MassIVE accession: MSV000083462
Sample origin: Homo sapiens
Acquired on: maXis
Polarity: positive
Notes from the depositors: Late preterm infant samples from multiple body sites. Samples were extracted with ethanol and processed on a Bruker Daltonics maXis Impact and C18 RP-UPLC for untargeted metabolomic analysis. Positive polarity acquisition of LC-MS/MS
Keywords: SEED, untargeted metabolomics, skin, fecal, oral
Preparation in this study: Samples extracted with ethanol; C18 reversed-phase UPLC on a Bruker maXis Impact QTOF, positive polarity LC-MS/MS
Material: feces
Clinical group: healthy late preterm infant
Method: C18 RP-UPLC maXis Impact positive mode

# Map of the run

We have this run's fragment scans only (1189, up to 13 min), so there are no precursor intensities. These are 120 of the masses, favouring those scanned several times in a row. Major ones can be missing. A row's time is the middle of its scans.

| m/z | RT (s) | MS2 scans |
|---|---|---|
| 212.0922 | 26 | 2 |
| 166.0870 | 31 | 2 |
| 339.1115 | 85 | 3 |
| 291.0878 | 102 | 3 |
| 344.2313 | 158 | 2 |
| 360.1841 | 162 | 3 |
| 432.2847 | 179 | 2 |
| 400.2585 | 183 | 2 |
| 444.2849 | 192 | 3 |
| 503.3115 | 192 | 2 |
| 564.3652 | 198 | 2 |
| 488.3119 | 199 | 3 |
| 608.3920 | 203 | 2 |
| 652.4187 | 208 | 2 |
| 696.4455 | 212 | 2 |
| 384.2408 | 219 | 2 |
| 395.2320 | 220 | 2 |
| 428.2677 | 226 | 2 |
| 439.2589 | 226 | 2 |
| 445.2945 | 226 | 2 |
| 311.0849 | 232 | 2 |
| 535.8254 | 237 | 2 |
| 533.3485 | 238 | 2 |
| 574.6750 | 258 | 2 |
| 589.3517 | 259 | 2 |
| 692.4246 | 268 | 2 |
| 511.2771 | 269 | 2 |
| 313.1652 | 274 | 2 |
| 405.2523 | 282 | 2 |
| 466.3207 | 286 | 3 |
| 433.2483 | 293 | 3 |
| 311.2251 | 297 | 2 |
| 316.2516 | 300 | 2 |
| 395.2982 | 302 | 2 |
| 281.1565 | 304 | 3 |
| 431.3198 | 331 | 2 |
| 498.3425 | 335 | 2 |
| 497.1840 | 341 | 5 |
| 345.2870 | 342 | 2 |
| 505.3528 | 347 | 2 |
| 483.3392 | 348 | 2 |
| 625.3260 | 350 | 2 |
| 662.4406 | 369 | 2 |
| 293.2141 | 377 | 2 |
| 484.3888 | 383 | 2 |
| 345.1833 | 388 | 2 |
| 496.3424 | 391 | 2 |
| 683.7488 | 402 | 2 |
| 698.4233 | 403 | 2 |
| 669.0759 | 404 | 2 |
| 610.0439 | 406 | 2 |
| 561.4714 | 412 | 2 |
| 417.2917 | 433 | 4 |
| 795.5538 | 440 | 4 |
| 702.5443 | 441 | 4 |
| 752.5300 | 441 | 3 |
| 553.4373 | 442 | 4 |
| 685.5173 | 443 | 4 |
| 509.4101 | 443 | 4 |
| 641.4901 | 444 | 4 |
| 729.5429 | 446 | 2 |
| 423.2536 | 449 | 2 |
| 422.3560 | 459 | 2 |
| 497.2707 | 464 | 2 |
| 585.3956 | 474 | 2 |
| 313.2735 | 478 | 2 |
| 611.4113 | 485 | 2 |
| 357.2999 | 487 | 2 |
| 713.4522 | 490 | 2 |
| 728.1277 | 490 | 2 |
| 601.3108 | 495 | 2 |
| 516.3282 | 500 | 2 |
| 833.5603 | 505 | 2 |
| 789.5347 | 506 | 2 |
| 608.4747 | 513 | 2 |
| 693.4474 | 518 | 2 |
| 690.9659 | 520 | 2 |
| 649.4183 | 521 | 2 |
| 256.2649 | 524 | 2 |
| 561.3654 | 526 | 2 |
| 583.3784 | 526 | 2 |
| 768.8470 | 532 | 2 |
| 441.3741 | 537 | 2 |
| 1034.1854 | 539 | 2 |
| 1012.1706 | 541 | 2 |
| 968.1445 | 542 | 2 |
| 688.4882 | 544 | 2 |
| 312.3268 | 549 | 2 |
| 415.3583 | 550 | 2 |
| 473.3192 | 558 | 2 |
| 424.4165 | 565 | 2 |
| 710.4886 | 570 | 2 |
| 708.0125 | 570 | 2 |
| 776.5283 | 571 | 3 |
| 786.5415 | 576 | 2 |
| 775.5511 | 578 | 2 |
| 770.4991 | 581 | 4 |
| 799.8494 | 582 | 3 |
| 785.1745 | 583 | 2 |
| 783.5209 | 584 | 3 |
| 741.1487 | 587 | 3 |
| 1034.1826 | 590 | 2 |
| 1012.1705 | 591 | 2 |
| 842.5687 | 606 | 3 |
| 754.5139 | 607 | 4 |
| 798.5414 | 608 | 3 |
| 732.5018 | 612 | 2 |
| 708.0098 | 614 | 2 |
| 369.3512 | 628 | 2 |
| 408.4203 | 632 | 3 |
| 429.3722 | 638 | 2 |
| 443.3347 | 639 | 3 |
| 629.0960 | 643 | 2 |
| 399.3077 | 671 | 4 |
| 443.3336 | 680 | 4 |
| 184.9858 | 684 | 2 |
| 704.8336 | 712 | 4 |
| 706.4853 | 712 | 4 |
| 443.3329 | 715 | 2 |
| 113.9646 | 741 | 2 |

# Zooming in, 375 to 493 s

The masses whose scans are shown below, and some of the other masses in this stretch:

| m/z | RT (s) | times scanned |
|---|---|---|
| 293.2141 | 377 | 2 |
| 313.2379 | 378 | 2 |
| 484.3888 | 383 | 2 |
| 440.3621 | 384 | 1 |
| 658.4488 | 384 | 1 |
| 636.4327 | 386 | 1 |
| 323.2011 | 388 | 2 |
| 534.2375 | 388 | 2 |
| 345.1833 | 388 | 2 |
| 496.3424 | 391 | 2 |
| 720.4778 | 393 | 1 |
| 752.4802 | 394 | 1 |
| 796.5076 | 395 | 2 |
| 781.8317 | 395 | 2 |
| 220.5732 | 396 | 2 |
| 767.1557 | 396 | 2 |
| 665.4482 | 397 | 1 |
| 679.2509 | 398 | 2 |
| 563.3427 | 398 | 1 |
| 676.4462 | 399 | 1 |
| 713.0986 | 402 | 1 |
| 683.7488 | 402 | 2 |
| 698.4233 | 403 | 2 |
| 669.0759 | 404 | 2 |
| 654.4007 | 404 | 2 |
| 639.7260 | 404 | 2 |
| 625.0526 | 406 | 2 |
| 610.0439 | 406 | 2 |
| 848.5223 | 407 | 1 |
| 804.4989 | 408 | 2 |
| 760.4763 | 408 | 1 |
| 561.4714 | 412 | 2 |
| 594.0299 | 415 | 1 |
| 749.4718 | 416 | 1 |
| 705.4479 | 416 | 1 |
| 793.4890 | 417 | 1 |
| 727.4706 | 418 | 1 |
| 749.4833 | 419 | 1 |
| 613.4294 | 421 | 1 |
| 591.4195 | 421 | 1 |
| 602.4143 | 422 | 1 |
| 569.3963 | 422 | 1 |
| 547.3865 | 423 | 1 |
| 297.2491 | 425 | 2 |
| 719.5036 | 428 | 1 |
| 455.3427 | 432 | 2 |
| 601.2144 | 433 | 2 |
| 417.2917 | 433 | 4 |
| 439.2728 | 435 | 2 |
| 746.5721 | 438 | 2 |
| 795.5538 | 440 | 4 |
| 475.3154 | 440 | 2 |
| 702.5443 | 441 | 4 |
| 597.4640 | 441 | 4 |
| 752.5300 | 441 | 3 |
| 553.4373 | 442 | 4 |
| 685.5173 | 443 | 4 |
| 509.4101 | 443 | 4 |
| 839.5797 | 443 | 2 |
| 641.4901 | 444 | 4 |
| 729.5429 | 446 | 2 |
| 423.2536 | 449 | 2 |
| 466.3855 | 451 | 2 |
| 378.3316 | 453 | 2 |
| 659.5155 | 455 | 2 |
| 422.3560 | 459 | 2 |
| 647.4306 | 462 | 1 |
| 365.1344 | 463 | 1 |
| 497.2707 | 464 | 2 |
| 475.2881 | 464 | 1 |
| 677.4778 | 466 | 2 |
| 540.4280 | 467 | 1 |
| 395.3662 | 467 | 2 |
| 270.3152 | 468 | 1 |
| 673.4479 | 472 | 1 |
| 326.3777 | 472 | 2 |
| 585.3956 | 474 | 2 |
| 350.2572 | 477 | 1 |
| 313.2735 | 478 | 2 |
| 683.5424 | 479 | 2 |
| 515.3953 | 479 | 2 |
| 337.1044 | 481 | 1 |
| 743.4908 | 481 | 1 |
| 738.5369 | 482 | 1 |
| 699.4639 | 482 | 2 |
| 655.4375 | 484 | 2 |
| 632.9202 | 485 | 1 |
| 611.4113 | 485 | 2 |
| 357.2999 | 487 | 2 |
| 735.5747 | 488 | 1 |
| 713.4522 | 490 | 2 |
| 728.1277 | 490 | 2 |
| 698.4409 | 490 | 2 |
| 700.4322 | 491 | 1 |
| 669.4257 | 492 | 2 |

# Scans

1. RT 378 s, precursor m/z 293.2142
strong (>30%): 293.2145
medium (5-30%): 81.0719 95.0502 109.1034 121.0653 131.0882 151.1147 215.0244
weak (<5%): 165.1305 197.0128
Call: Ion formula C18H29O3+; adduct and structure open. (p = 1.00).
Peak formulas, by exact mass: 81.0719 C6H9+ | 95.0502 C6H7O+ loss of C12H22O2 | 109.1034 C8H13+ loss of C10H16O3 | 121.0653 C8H9O+ loss of C10H20O2 | 131.0882 C10H11+ loss of C8H18O3 | 151.1147 C10H15O+ loss of C8H14O2 | 165.1305 C11H17O+ loss of C7H12O2 | 293.2145 C18H29O3+ (precursor)

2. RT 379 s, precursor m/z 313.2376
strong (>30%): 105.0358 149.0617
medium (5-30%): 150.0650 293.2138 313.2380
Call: Tentative formulas, best first: C18H33O4+, score 0.77. If right, neutral C18H32O4, [M+H]+. If C18H33O4+: fragment formulas: 149.0617 C9H9O2+, 105.0358 C7H5O+.

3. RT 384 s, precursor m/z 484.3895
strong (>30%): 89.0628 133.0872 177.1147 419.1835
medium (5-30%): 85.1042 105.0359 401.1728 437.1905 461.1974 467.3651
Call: C24H54NO8+; most likely C24H50O8 as [M+NH4]+. No structure assigned. A better scan would help confirm this. (p = 0.70).
Peak formulas, by exact mass: 105.0359 C7H5O+ | 467.3651 C24H51O8+ loss of NH3
Ranked candidates for C24H50O8 [M+NH4]+: CCCCCCCCCCOCCOCCOCCOCCOCCOCCOCCO, p=0.29 | none of these, p=0.71

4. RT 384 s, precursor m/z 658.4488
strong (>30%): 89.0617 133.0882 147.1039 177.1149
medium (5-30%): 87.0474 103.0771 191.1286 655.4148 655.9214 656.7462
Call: Low-mass fragments fit 89.0617 C4H9O2+. Possible markers: 89.0617 (polyethylene glycol unit).

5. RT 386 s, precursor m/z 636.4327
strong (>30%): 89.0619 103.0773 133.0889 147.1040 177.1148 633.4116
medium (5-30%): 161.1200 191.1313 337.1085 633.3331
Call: Low-mass fragments fit 89.0619 C4H9O2+. Possible markers: 89.0619 (polyethylene glycol unit).

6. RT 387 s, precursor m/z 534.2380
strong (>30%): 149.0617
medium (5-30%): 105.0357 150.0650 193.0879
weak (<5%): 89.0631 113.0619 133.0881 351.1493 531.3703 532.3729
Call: C27H36NO10+; most likely C27H32O10 as [M+NH4]+. No structure assigned. (p = 0.95).
Peak formulas, by exact mass: 105.0357 C7H5O+ | 149.0617 C9H9O2+ | 193.0879 C11H13O3+
Ranked candidates for C27H32O10 [M+NH4]+: O=C(CCCC(=O)OCCOCCOC(=O)c1ccccc1)OCCOCCOC(=O)c1ccccc1 (in silico), p=0.20 | none of these, p=0.80

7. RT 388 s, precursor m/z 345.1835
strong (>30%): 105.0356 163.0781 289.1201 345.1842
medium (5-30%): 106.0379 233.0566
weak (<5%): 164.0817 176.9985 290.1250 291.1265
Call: C15H31NaO5P+; most likely C15H31O5P as [M+Na]+. No structure assigned. A better scan would help confirm this. (p = 0.72).
Peak formulas, by exact mass: 105.0356 C7H5O+ | 163.0781 C10H11O2+ | 233.0566 C7H15NaO5P+ loss of C8H16 | 289.1201 C11H23NaO5P+ loss of C4H8 | 345.1842 C15H31NaO5P+ (precursor)
Ranked candidates for C15H31O5P [M+Na]+: butyl 3-dibutoxyphosphorylpropanoate, CCCCOC(=O)CCP(=O)(OCCCC)OCCCC, p=0.33 | butyl 2-dibutoxyphosphorylpropanoate, CCCCOC(=O)C(C)P(=O)(OCCCC)OCCCC, p=0.05 | none of these, p=0.62

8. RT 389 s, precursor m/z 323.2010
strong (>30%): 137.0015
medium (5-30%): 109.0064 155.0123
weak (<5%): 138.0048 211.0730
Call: Appears at about the same time as scan 7, and the two masses fit one molecule, C15H31O5P, as [M+Na]+ there and [M+H]+ here. [M+H]+ of C15H31O5P, probably butyl 3-dibutoxyphosphorylpropanoate, CCCCOC(=O)CCP(=O)(OCCCC)OCCCC. (p = 0.72).
Peak formulas, by exact mass: 109.0064 C2H6O3P+ | 137.0015 C3H6O4P+ loss of C12H26O
Ranked candidates for C15H31O5P [M+H]+: butyl 3-dibutoxyphosphorylpropanoate, CCCCOC(=O)CCP(=O)(OCCCC)OCCCC, p=0.72 | none of these, p=0.28

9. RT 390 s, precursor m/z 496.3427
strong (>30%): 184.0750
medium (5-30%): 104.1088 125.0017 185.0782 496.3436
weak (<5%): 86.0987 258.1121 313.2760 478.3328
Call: [M+H]+ of LPC 16:0, C24H50NO7P (rule-based lipid annotation).
Peak formulas, by exact mass: 86.0987 C5H12N+ | 104.1088 C5H14NO+ | 125.0017 C2H6O4P+ | 184.0750 C5H15NO4P+ | 313.2760 C19H37O3+ loss of C5H14NO4P | 478.3328 C24H49NO6P+ loss of H2O | 496.3436 C24H51NO7P+ (precursor)

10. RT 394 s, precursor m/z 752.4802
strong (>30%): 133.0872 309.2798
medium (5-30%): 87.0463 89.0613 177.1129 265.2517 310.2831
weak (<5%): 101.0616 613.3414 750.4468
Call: Low-mass fragments fit 89.0613 C4H9O2+, 87.0463 C4H7O2+. Possible markers: 89.0613 (polyethylene glycol unit).

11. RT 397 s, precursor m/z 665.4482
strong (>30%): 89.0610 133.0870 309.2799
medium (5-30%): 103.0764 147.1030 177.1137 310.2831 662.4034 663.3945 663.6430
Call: Low-mass fragments fit 89.0610 C4H9O2+. Possible markers: 89.0610 (polyethylene glycol unit).

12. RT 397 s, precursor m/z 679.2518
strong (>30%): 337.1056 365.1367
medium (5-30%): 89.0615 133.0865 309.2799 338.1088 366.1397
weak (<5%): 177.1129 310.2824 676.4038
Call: Low-mass fragments fit 89.0615 C4H9O2+. Tentative formulas, best first: C29H43O18+, score 0.26.

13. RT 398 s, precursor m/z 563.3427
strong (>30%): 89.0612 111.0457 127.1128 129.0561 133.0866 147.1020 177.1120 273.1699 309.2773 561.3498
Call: Low-mass fragments fit 89.0612 C4H9O2+. Possible markers: 89.0612 (polyethylene glycol unit).

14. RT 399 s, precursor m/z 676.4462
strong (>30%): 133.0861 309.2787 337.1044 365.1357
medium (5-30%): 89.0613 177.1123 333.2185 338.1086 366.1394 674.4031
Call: Low-mass fragments fit 89.0613 C4H9O2+. Possible markers: 89.0613 (polyethylene glycol unit). Tentative formulas, best first: C38H62NO9+, score 0.15.

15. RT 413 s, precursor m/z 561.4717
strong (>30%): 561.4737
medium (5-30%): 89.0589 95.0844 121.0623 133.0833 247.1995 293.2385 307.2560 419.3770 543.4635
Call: Precursor loses H2O to 543.4635. Low-mass fragments fit 89.0589 C4H9O2+. Possible markers: 89.0589 (polyethylene glycol unit).

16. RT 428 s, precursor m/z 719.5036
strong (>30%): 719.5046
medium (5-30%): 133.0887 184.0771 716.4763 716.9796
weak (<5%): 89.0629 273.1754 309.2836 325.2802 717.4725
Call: Not annotated.

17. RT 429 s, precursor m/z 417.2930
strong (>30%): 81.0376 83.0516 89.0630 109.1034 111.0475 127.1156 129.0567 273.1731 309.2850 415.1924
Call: Low-mass fragments fit 109.1034 C8H13+, 83.0516 C5H7O+.

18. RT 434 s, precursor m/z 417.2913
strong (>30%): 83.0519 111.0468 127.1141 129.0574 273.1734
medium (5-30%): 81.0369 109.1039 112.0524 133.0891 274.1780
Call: Low-mass fragments fit 111.0468 C6H7O2+, 109.1039 C8H13+.

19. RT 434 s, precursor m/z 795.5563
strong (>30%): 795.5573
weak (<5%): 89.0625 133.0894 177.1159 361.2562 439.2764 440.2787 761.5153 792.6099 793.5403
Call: Best ion formula, uncertain: C39H80NaO14+. Another ion of the same compound would help confirm this.

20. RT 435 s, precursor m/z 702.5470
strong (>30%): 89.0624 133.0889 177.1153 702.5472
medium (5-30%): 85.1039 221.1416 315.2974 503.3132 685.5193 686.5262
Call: Tentatively CCCCCCCCCCCCCOCCOCCOCCOCCOCCOCCOCCOCCOCCOCCOCCO or a related isomer (C35H72O12, [M+NH4]+). A better scan would help confirm this. (p = 0.51).
Peak formulas, by exact mass: 221.1416 C10H21O5+ | 503.3132 C22H47O12+ loss of C13H29N | 685.5193 C35H73O12+ loss of NH3 | 702.5472 C35H76NO12+ (precursor)
Ranked candidates for C35H72O12 [M+NH4]+: CCCCCCCCCCCCCOCCOCCOCCOCCOCCOCCOCCOCCOCCOCCOCCO, p=0.37 | CC(C)CCCCCCCCCCOCCOCCOCCOCCOCCOCCOCCOCCOCCOCCOCCO, p=0.06 | none of these, p=0.57

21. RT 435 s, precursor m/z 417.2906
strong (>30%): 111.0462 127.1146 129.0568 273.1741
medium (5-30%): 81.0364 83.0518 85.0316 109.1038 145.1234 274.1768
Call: Low-mass fragments fit 127.1146 C8H15O+, 109.1038 C8H13+, 83.0518 C5H7O+.

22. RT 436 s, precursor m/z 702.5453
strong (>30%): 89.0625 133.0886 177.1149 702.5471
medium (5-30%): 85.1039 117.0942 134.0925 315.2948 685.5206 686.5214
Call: Tentatively CCCCCCCCCCCCCOCCOCCOCCOCCOCCOCCOCCOCCOCCOCCOCCO or a related isomer (C35H72O12, [M+NH4]+). (p = 0.52). Likely class: Organooxygen compounds.
Peak formulas, by exact mass: 685.5206 C35H73O12+ loss of NH3 | 702.5471 C35H76NO12+ (precursor)
Ranked candidates for C35H72O12 [M+NH4]+: CCCCCCCCCCCCCOCCOCCOCCOCCOCCOCCOCCOCCOCCOCCOCCO, p=0.41 | CC(C)CCCCCCCCCCOCCOCCOCCOCCOCCOCCOCCOCCOCCOCCOCCO, p=0.07 | none of these, p=0.52

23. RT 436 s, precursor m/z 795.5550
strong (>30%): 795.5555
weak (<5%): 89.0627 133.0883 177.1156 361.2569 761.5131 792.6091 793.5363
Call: Best ion formula, uncertain: C39H80NaO14+. Another ion of the same compound would help confirm this. (p = 0.71)

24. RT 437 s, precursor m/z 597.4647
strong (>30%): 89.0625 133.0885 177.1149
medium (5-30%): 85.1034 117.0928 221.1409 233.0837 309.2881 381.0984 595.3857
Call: C31H65O10+; most likely C31H64O10 as [M+H]+. No structure assigned. (p = 0.88). Likely class: Organooxygen compounds. A better scan would help confirm this.
Peak formulas, by exact mass: 85.1034 C6H13+ | 117.0928 C6H13O2+ | 221.1409 C10H21O5+
Ranked candidates for C31H64O10 [M+H]+: CCCCCCCCCCCCCOCCOCCOCCOCCOCCOCCOCCOCCOCCO, p=0.21 | CC(C)CCCCCCCCCCOCCOCCOCCOCCOCCOCCOCCOCCOCCO, p=0.03 | CCCCCCCCCCC(C)COCCOCCOCCOCCOCCOCCOCCOCCOCCO, p=0.03 | none of these, p=0.73

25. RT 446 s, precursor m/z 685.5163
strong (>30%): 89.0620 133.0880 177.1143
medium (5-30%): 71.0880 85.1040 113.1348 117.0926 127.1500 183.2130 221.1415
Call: Elutes with scan 20, and the two masses fit one molecule, C35H72O12, as [M+NH4]+ there and [M+H]+ here. Tentatively CCCCCCCCCCCCCOCCOCCOCCOCCOCCOCCOCCOCCOCCOCCOCCO or a related isomer (C35H72O12, [M+H]+). (p = 0.50). Likely class: Organooxygen compounds.
Peak formulas, by exact mass: 71.0880 C5H11+ | 89.0620 C4H9O2+ | 113.1348 C8H17+ | 117.0926 C6H13O2+ | 127.1500 C9H19+ | 183.2130 C13H27+ | 221.1415 C10H21O5+
Ranked candidates for C35H72O12 [M+H]+: CCCCCCCCCCCCCOCCOCCOCCOCCOCCOCCOCCOCCOCCOCCOCCO, p=0.42 | CC(C)CCCCCCCCCCOCCOCCOCCOCCOCCOCCOCCOCCOCCOCCOCCO, p=0.05 | none of these, p=0.53

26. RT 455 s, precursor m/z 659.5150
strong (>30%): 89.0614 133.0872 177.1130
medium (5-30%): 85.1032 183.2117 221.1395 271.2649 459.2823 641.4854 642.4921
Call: Low-mass fragments fit 89.0614 C4H9O2+, 85.1032 C6H13+. Possible markers: 89.0614 (polyethylene glycol unit).

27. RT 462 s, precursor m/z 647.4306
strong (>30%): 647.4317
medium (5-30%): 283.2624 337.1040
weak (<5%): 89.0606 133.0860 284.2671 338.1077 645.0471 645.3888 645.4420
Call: Low-mass fragments fit 89.0606 C4H9O2+. Tentative formulas, best first: C34H64O9P+, score 0.11.

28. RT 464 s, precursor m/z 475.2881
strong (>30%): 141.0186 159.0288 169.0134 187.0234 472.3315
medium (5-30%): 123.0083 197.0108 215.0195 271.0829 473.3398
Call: C24H43O9+; most likely C24H42O9 as [M+H]+. No structure assigned. (p = 0.91).
Peak formulas, by exact mass: 141.0186 C6H5O4+ | 159.0288 C6H7O5+ | 169.0134 C7H5O5+ | 187.0234 C7H7O6+ | 197.0108 C8H5O6+ | 215.0195 C8H7O7+

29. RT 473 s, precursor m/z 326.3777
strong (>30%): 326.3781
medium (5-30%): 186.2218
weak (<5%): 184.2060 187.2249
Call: Didecyl-dimethylammonium, CCCCCCCCCC[N+](C)(C)CCCCCCCCCC or a close isomer (C22H48N, [M]+). (p = 0.96).
Peak formulas, by exact mass: 184.2060 C12H26N+ loss of C10H22 | 186.2218 C12H28N+ loss of C10H20 | 326.3781 C22H48N+ (precursor)

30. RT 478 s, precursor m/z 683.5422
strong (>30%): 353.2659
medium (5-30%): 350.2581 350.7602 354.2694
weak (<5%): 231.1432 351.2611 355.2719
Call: Ion formula C38H76NaO8+; adduct and structure open. (p = 0.99).
Peak formulas, by exact mass: 353.2659 C19H38NaO4+

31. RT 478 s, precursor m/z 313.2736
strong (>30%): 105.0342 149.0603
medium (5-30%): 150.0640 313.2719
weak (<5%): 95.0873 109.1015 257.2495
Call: Best ion formula, uncertain: C19H37O3+. A better scan would help confirm this.

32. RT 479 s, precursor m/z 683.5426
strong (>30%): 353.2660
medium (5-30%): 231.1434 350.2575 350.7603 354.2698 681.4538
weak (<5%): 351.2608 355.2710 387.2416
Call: Ion formula C38H76NaO8+; adduct and structure open. (p = 0.99).
Peak formulas, by exact mass: 353.2660 C19H38NaO4+

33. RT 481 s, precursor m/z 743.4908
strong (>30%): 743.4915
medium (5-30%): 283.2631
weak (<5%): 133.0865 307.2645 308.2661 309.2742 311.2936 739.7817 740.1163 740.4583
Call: Tentatively CCCCCC=CCC=CCCCCCCCC(=O)OCCOCCOCCOCCOCCOCCOCCOCCOCCOCCO or a related isomer (C38H72O12, [M+Na]+). Another ion of the same compound would help confirm this. (p = 0.67).
Peak formulas, by exact mass: 283.2631 C18H35O2+ | 311.2936 C20H39O2+ | 743.4915 C38H72NaO12+ (precursor)

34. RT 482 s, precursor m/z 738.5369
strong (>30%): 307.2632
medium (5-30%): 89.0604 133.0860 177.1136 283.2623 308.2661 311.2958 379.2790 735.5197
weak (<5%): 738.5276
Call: Comes out with scan 33, and the two masses fit one molecule, C38H72O12, as [M+Na]+ there and [M+NH4]+ here. Tentatively CCCCCC=CCC=CCCCCCCCC(=O)OCCOCCOCCOCCOCCOCCOCCOCCOCCOCCO or a related isomer (C38H72O12, [M+NH4]+). (p = 0.69).
Peak formulas, by exact mass: 89.0604 C4H9O2+ | 283.2623 C18H35O2+ | 307.2632 C20H35O2+ | 311.2958 C20H39O2+

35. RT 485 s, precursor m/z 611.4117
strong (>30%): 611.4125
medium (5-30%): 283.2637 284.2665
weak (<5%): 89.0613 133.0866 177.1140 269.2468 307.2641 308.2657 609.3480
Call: Best ion formula, uncertain: C32H60NaO9+. Another ion of the same compound would help confirm this. (p = 0.73).
Peak formulas, by exact mass: 269.2468 C17H33O2+ | 283.2637 C18H35O2+ | 611.4125 C32H60NaO9+ (precursor)

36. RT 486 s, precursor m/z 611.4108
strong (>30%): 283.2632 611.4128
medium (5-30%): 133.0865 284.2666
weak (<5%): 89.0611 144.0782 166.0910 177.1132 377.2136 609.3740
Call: Best ion formula, uncertain: C32H60NaO9+. Another ion of the same compound would help confirm this. (p = 0.71).
Peak formulas, by exact mass: 283.2632 C18H35O2+ | 611.4128 C32H60NaO9+ (precursor)

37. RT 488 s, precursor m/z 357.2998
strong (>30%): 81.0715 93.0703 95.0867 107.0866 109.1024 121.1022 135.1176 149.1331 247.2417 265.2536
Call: Lipid MG 18:1 (C21H40O4, [M+H]+), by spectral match.
Peak formulas, by exact mass: 81.0715 C6H9+ | 93.0703 C7H9+ | 95.0867 C7H11+ | 107.0866 C8H11+ | 109.1024 C8H13+ | 121.1022 C9H13+ | 135.1176 C10H15+ | 149.1331 C11H17+ | 247.2417 C18H31+ | 265.2536 C18H33O+ loss of C3H8O3

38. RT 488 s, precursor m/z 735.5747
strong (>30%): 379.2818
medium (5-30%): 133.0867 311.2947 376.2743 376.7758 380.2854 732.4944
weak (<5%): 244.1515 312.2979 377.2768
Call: Appears at about the same time as scan 37, and the two masses fit one molecule, C21H40O4, as [M+H]+ there and [2M+Na]+ here. So this ion is probably C42H80NaO8+.
Peak formulas, by exact mass: 311.2947 C20H39O2+ | 379.2818 C21H40NaO4+

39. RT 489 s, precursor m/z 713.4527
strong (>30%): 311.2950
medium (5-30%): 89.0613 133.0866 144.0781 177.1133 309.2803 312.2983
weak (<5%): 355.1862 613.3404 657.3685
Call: Low-mass fragments fit 89.0613 C4H9O2+. Tentative formulas, best first: C42H66O7P+, score 0.09.

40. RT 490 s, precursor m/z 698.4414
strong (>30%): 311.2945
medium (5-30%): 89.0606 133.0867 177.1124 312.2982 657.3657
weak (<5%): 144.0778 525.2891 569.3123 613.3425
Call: Low-mass fragments fit 89.0606 C4H9O2+. Tentative formulas, best first: C37H65NO9P+, score 0.15.

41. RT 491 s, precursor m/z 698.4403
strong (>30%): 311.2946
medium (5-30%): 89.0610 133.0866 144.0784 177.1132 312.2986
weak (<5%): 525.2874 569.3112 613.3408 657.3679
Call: Low-mass fragments fit 89.0610 C4H9O2+. Tentative formulas, best first: C37H65NO9P+, score 0.12.

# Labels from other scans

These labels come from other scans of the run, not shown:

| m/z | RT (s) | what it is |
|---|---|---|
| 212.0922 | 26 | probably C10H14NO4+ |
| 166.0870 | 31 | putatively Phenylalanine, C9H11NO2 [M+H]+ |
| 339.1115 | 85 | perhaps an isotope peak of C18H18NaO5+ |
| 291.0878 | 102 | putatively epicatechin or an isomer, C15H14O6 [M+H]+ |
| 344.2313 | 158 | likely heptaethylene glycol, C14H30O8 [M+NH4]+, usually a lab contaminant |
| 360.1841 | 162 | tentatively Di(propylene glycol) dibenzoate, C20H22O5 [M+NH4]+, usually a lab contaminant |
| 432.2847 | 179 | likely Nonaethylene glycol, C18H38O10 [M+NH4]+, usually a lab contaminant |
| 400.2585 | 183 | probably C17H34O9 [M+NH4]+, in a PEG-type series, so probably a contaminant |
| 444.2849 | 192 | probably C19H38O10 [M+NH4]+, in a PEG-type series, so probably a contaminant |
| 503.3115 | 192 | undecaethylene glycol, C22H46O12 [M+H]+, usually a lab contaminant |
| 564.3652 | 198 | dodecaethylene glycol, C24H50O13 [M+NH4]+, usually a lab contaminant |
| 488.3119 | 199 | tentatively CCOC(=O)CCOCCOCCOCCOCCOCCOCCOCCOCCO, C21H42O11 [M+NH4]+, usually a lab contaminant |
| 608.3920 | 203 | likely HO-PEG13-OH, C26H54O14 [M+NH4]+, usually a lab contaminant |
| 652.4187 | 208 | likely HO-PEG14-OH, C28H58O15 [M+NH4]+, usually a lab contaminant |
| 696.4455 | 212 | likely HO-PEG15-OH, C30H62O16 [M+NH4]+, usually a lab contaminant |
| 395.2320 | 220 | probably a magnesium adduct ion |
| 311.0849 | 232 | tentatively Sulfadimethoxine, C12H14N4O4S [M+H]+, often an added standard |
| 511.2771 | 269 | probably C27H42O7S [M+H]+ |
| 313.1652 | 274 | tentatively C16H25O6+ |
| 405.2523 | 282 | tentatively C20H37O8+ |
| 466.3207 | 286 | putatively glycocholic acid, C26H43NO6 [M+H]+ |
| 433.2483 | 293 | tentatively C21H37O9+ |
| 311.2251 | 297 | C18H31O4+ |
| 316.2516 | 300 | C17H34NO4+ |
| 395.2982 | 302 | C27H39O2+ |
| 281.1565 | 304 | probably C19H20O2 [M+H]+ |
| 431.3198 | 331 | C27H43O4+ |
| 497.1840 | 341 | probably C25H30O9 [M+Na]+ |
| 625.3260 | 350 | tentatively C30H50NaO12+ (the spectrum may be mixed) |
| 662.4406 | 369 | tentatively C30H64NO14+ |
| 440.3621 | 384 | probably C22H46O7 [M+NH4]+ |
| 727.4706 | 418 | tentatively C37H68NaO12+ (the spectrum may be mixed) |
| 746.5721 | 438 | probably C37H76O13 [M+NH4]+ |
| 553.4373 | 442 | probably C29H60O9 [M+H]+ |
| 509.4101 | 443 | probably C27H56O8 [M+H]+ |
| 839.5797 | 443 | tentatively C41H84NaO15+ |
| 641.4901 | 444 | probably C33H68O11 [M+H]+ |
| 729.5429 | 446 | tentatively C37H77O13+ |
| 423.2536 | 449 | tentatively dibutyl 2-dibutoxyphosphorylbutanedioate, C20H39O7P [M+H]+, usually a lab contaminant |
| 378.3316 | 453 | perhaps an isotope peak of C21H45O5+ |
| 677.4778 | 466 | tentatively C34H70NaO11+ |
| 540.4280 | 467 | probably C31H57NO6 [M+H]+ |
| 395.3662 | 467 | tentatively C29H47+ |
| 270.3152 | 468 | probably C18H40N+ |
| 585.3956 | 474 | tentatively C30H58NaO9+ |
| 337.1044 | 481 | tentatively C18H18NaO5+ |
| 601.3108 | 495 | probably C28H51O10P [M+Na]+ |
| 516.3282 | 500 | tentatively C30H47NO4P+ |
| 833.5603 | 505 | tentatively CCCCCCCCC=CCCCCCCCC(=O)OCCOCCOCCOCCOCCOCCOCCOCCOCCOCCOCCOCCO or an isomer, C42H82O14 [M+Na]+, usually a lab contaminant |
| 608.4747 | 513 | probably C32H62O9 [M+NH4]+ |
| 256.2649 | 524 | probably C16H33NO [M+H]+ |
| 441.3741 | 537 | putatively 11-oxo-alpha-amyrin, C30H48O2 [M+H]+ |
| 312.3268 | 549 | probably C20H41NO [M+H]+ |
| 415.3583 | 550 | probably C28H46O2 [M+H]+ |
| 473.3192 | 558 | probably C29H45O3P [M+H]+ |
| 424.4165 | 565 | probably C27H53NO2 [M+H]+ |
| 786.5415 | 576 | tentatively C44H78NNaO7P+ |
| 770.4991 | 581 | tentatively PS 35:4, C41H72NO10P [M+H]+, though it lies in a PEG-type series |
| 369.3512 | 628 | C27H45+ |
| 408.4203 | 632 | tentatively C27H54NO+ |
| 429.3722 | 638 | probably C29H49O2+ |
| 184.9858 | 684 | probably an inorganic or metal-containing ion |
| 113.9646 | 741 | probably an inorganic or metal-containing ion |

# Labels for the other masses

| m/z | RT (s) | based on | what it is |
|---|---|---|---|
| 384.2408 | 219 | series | probably an ethoxylated polymer, one of a series 44.026 Da apart in neutral mass |
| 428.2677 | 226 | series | probably an ethoxylated polymer, one of a series 44.026 Da apart in neutral mass |
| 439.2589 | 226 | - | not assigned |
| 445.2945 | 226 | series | probably an ethoxylated polymer, one of a series 44.026 Da apart in neutral mass |
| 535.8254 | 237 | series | probably an ethoxylated polymer, one of a series 44.026 Da apart in neutral mass |
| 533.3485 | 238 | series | probably an ethoxylated polymer, one of a series 44.026 Da apart in neutral mass |
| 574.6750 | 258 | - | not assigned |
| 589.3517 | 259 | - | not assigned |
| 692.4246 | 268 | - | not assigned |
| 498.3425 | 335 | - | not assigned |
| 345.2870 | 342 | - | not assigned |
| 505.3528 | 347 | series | probably an ethoxylated polymer, one of a series 44.026 Da apart in neutral mass |
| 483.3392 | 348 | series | probably an ethoxylated polymer, one of a series 44.026 Da apart in neutral mass |
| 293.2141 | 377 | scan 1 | C18H29O3+ |
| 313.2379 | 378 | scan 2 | not assigned |
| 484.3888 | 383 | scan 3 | probably C24H50O8 [M+NH4]+ |
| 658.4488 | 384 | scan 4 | not assigned |
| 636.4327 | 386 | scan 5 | not assigned |
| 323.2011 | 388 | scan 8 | likely butyl 3-dibutoxyphosphorylpropanoate, C15H31O5P [M+H]+, usually a lab contaminant |
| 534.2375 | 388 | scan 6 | probably C27H32O10 [M+NH4]+ |
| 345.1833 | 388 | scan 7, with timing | probably [M+Na]+ of the molecule that gives 323.2011 (likely butyl 3-dibutoxyphosphorylpropanoate), usually a lab contaminant |
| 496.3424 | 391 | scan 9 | LPC 16:0, C24H50NO7P [M+H]+ |
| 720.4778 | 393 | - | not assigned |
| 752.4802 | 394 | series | probably an ethoxylated polymer, one of a series 44.026 Da apart in neutral mass |
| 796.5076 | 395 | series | probably an ethoxylated polymer, one of a series 44.026 Da apart in neutral mass |
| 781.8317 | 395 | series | probably an ethoxylated polymer, one of a series 44.026 Da apart in neutral mass |
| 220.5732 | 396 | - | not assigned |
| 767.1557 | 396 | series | probably an ethoxylated polymer, one of a series 44.026 Da apart in neutral mass |
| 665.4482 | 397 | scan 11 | not assigned |
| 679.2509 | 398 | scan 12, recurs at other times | not assigned (perhaps background, or a peak's tail) |
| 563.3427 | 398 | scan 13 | not assigned |
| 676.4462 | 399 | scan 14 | not assigned |
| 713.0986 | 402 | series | probably an ethoxylated polymer, one of a series 44.026 Da apart in neutral mass |
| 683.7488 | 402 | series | probably an ethoxylated polymer, one of a series 44.026 Da apart in neutral mass |
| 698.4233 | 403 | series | probably an ethoxylated polymer, one of a series 44.026 Da apart in neutral mass |
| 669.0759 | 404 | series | probably an ethoxylated polymer, one of a series 44.026 Da apart in neutral mass |
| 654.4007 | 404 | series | probably an ethoxylated polymer, one of a series 44.026 Da apart in neutral mass |
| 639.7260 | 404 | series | probably an ethoxylated polymer, one of a series 44.026 Da apart in neutral mass |
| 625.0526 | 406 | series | probably an ethoxylated polymer, one of a series 44.026 Da apart in neutral mass |
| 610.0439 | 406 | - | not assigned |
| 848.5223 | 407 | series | probably an ethoxylated polymer, one of a series 44.026 Da apart in neutral mass |
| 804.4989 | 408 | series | probably an ethoxylated polymer, one of a series 44.026 Da apart in neutral mass |
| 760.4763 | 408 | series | probably an ethoxylated polymer, one of a series 44.026 Da apart in neutral mass |
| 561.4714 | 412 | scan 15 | not assigned |
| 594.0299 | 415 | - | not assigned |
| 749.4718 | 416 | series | probably an ethoxylated polymer, one of a series 44.026 Da apart in neutral mass |
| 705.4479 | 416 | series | probably an ethoxylated polymer, one of a series 44.026 Da apart in neutral mass |
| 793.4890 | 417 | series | probably an ethoxylated polymer, one of a series 44.026 Da apart in neutral mass |
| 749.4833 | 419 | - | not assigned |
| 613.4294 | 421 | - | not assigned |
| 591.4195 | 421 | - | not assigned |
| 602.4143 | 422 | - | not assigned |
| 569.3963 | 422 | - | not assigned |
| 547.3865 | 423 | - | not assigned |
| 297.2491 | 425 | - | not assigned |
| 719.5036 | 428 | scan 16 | not assigned |
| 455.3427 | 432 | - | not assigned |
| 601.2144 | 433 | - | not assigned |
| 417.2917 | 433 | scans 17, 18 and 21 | not assigned |
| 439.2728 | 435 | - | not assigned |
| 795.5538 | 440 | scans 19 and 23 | tentatively C39H80NaO14+ |
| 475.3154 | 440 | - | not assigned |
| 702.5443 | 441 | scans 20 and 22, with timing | probably [M+NH4]+ of the molecule that gives 685.5173 (C35H72O12), usually a lab contaminant |
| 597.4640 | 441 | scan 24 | probably C31H64O10 [M+H]+ |
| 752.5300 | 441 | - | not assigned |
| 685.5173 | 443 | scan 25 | tentatively CCCCCCCCCCCCCOCCOCCOCCOCCOCCOCCOCCOCCOCCOCCOCCO or an isomer, C35H72O12 [M+H]+, usually a lab contaminant |
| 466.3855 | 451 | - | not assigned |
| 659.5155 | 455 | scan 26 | not assigned |
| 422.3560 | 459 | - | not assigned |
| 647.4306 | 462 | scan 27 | not assigned |
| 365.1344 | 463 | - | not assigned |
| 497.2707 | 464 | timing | probably [M+Na]+ of the molecule that gives 475.2881 (C24H42O9) |
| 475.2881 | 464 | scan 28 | probably C24H42O9 [M+H]+ |
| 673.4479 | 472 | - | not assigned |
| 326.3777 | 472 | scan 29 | Didecyl-dimethylammonium or an isomer, C22H48N [M]+, usually a lab contaminant |
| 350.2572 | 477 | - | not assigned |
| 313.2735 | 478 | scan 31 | tentatively C19H37O3+ |
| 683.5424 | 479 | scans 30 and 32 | C38H76NaO8+ |
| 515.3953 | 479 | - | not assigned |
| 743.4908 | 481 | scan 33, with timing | probably [M+Na]+ of the molecule that gives 738.5369 (C38H72O12), usually a lab contaminant |
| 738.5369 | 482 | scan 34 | tentatively CCCCCC=CCC=CCCCCCCCC(=O)OCCOCCOCCOCCOCCOCCOCCOCCOCCOCCO or an isomer, C38H72O12 [M+NH4]+, usually a lab contaminant |
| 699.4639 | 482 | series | probably an ethoxylated polymer, one of a series 44.026 Da apart in neutral mass |
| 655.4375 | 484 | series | probably an ethoxylated polymer, one of a series 44.026 Da apart in neutral mass |
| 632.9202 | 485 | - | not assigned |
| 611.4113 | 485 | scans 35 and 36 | tentatively C32H60NaO9+, in a PEG-type series, so probably a contaminant |
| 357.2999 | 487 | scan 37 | putatively MG 18:1, C21H40O4 [M+H]+ |
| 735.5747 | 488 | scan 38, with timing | probably [2M+Na]+ of the molecule that gives 357.2999 (putatively MG 18:1) |
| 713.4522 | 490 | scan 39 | not assigned |
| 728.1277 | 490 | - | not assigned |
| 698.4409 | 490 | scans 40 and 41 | not assigned |
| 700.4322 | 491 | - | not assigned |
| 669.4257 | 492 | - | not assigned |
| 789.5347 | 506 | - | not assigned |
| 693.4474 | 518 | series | probably an ethoxylated polymer, one of a series 44.026 Da apart in neutral mass |
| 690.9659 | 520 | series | probably an ethoxylated polymer, one of a series 44.026 Da apart in neutral mass |
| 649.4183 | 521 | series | probably an ethoxylated polymer, one of a series 44.026 Da apart in neutral mass |
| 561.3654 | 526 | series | probably an ethoxylated polymer, one of a series 44.026 Da apart in neutral mass |
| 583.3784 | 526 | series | probably an ethoxylated polymer, one of a series 44.026 Da apart in neutral mass |
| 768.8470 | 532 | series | probably an ethoxylated polymer, one of a series 44.026 Da apart in neutral mass |
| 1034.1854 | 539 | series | probably an ethoxylated polymer, one of a series 44.026 Da apart in neutral mass |
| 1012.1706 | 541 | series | probably an ethoxylated polymer, one of a series 44.026 Da apart in neutral mass |
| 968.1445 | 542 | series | probably an ethoxylated polymer, one of a series 44.026 Da apart in neutral mass |
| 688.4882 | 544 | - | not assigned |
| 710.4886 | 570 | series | probably an ethoxylated polymer, one of a series 44.026 Da apart in neutral mass |
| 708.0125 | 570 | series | probably an ethoxylated polymer, one of a series 44.026 Da apart in neutral mass |
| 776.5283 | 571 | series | probably an ethoxylated polymer, one of a series 44.026 Da apart in neutral mass |
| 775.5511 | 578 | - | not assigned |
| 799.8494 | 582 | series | probably an ethoxylated polymer, one of a series 44.026 Da apart in neutral mass |
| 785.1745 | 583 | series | probably an ethoxylated polymer, one of a series 44.026 Da apart in neutral mass |
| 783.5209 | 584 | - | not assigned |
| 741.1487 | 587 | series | probably an ethoxylated polymer, one of a series 44.026 Da apart in neutral mass |
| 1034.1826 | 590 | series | probably an ethoxylated polymer, one of a series 44.026 Da apart in neutral mass |
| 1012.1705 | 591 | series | probably an ethoxylated polymer, one of a series 44.026 Da apart in neutral mass |
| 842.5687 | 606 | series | probably an ethoxylated polymer, one of a series 44.026 Da apart in neutral mass |
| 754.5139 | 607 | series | probably an ethoxylated polymer, one of a series 44.026 Da apart in neutral mass |
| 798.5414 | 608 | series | probably an ethoxylated polymer, one of a series 44.026 Da apart in neutral mass |
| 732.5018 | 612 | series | probably an ethoxylated polymer, one of a series 44.026 Da apart in neutral mass |
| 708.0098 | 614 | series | probably an ethoxylated polymer, one of a series 44.026 Da apart in neutral mass |
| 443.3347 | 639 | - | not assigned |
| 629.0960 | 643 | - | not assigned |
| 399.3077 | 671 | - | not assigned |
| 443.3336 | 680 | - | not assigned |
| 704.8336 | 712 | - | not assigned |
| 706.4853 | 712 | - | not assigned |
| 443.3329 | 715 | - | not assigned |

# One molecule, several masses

- At 388 s, 2 masses probably come from one molecule, likely butyl 3-dibutoxyphosphorylpropanoate (C15H31O5P), usually a lab contaminant: 323.2011 [M+H]+ and 345.1833 [M+Na]+.
- At 443 s, 2 masses probably come from one molecule, tentatively CCCCCCCCCCCCCOCCOCCOCCOCCOCCOCCOCCOCCOCCOCCOCCO or an isomer (C35H72O12), usually a lab contaminant: 685.5173 [M+H]+ and 702.5443 [M+NH4]+.
- At 464 s, 2 masses probably come from one molecule, C24H42O9: 475.2881 [M+H]+ and 497.2707 [M+Na]+.
- At 482 s, 2 masses probably come from one molecule, tentatively CCCCCC=CCC=CCCCCCCCC(=O)OCCOCCOCCOCCOCCOCCOCCOCCOCCOCCO or an isomer (C38H72O12), usually a lab contaminant: 738.5369 [M+NH4]+ and 743.4908 [M+Na]+.
- At 487 s, 2 masses probably come from one molecule, putatively MG 18:1 (C21H40O4): 357.2999 [M+H]+ and 735.5747 [2M+Na]+.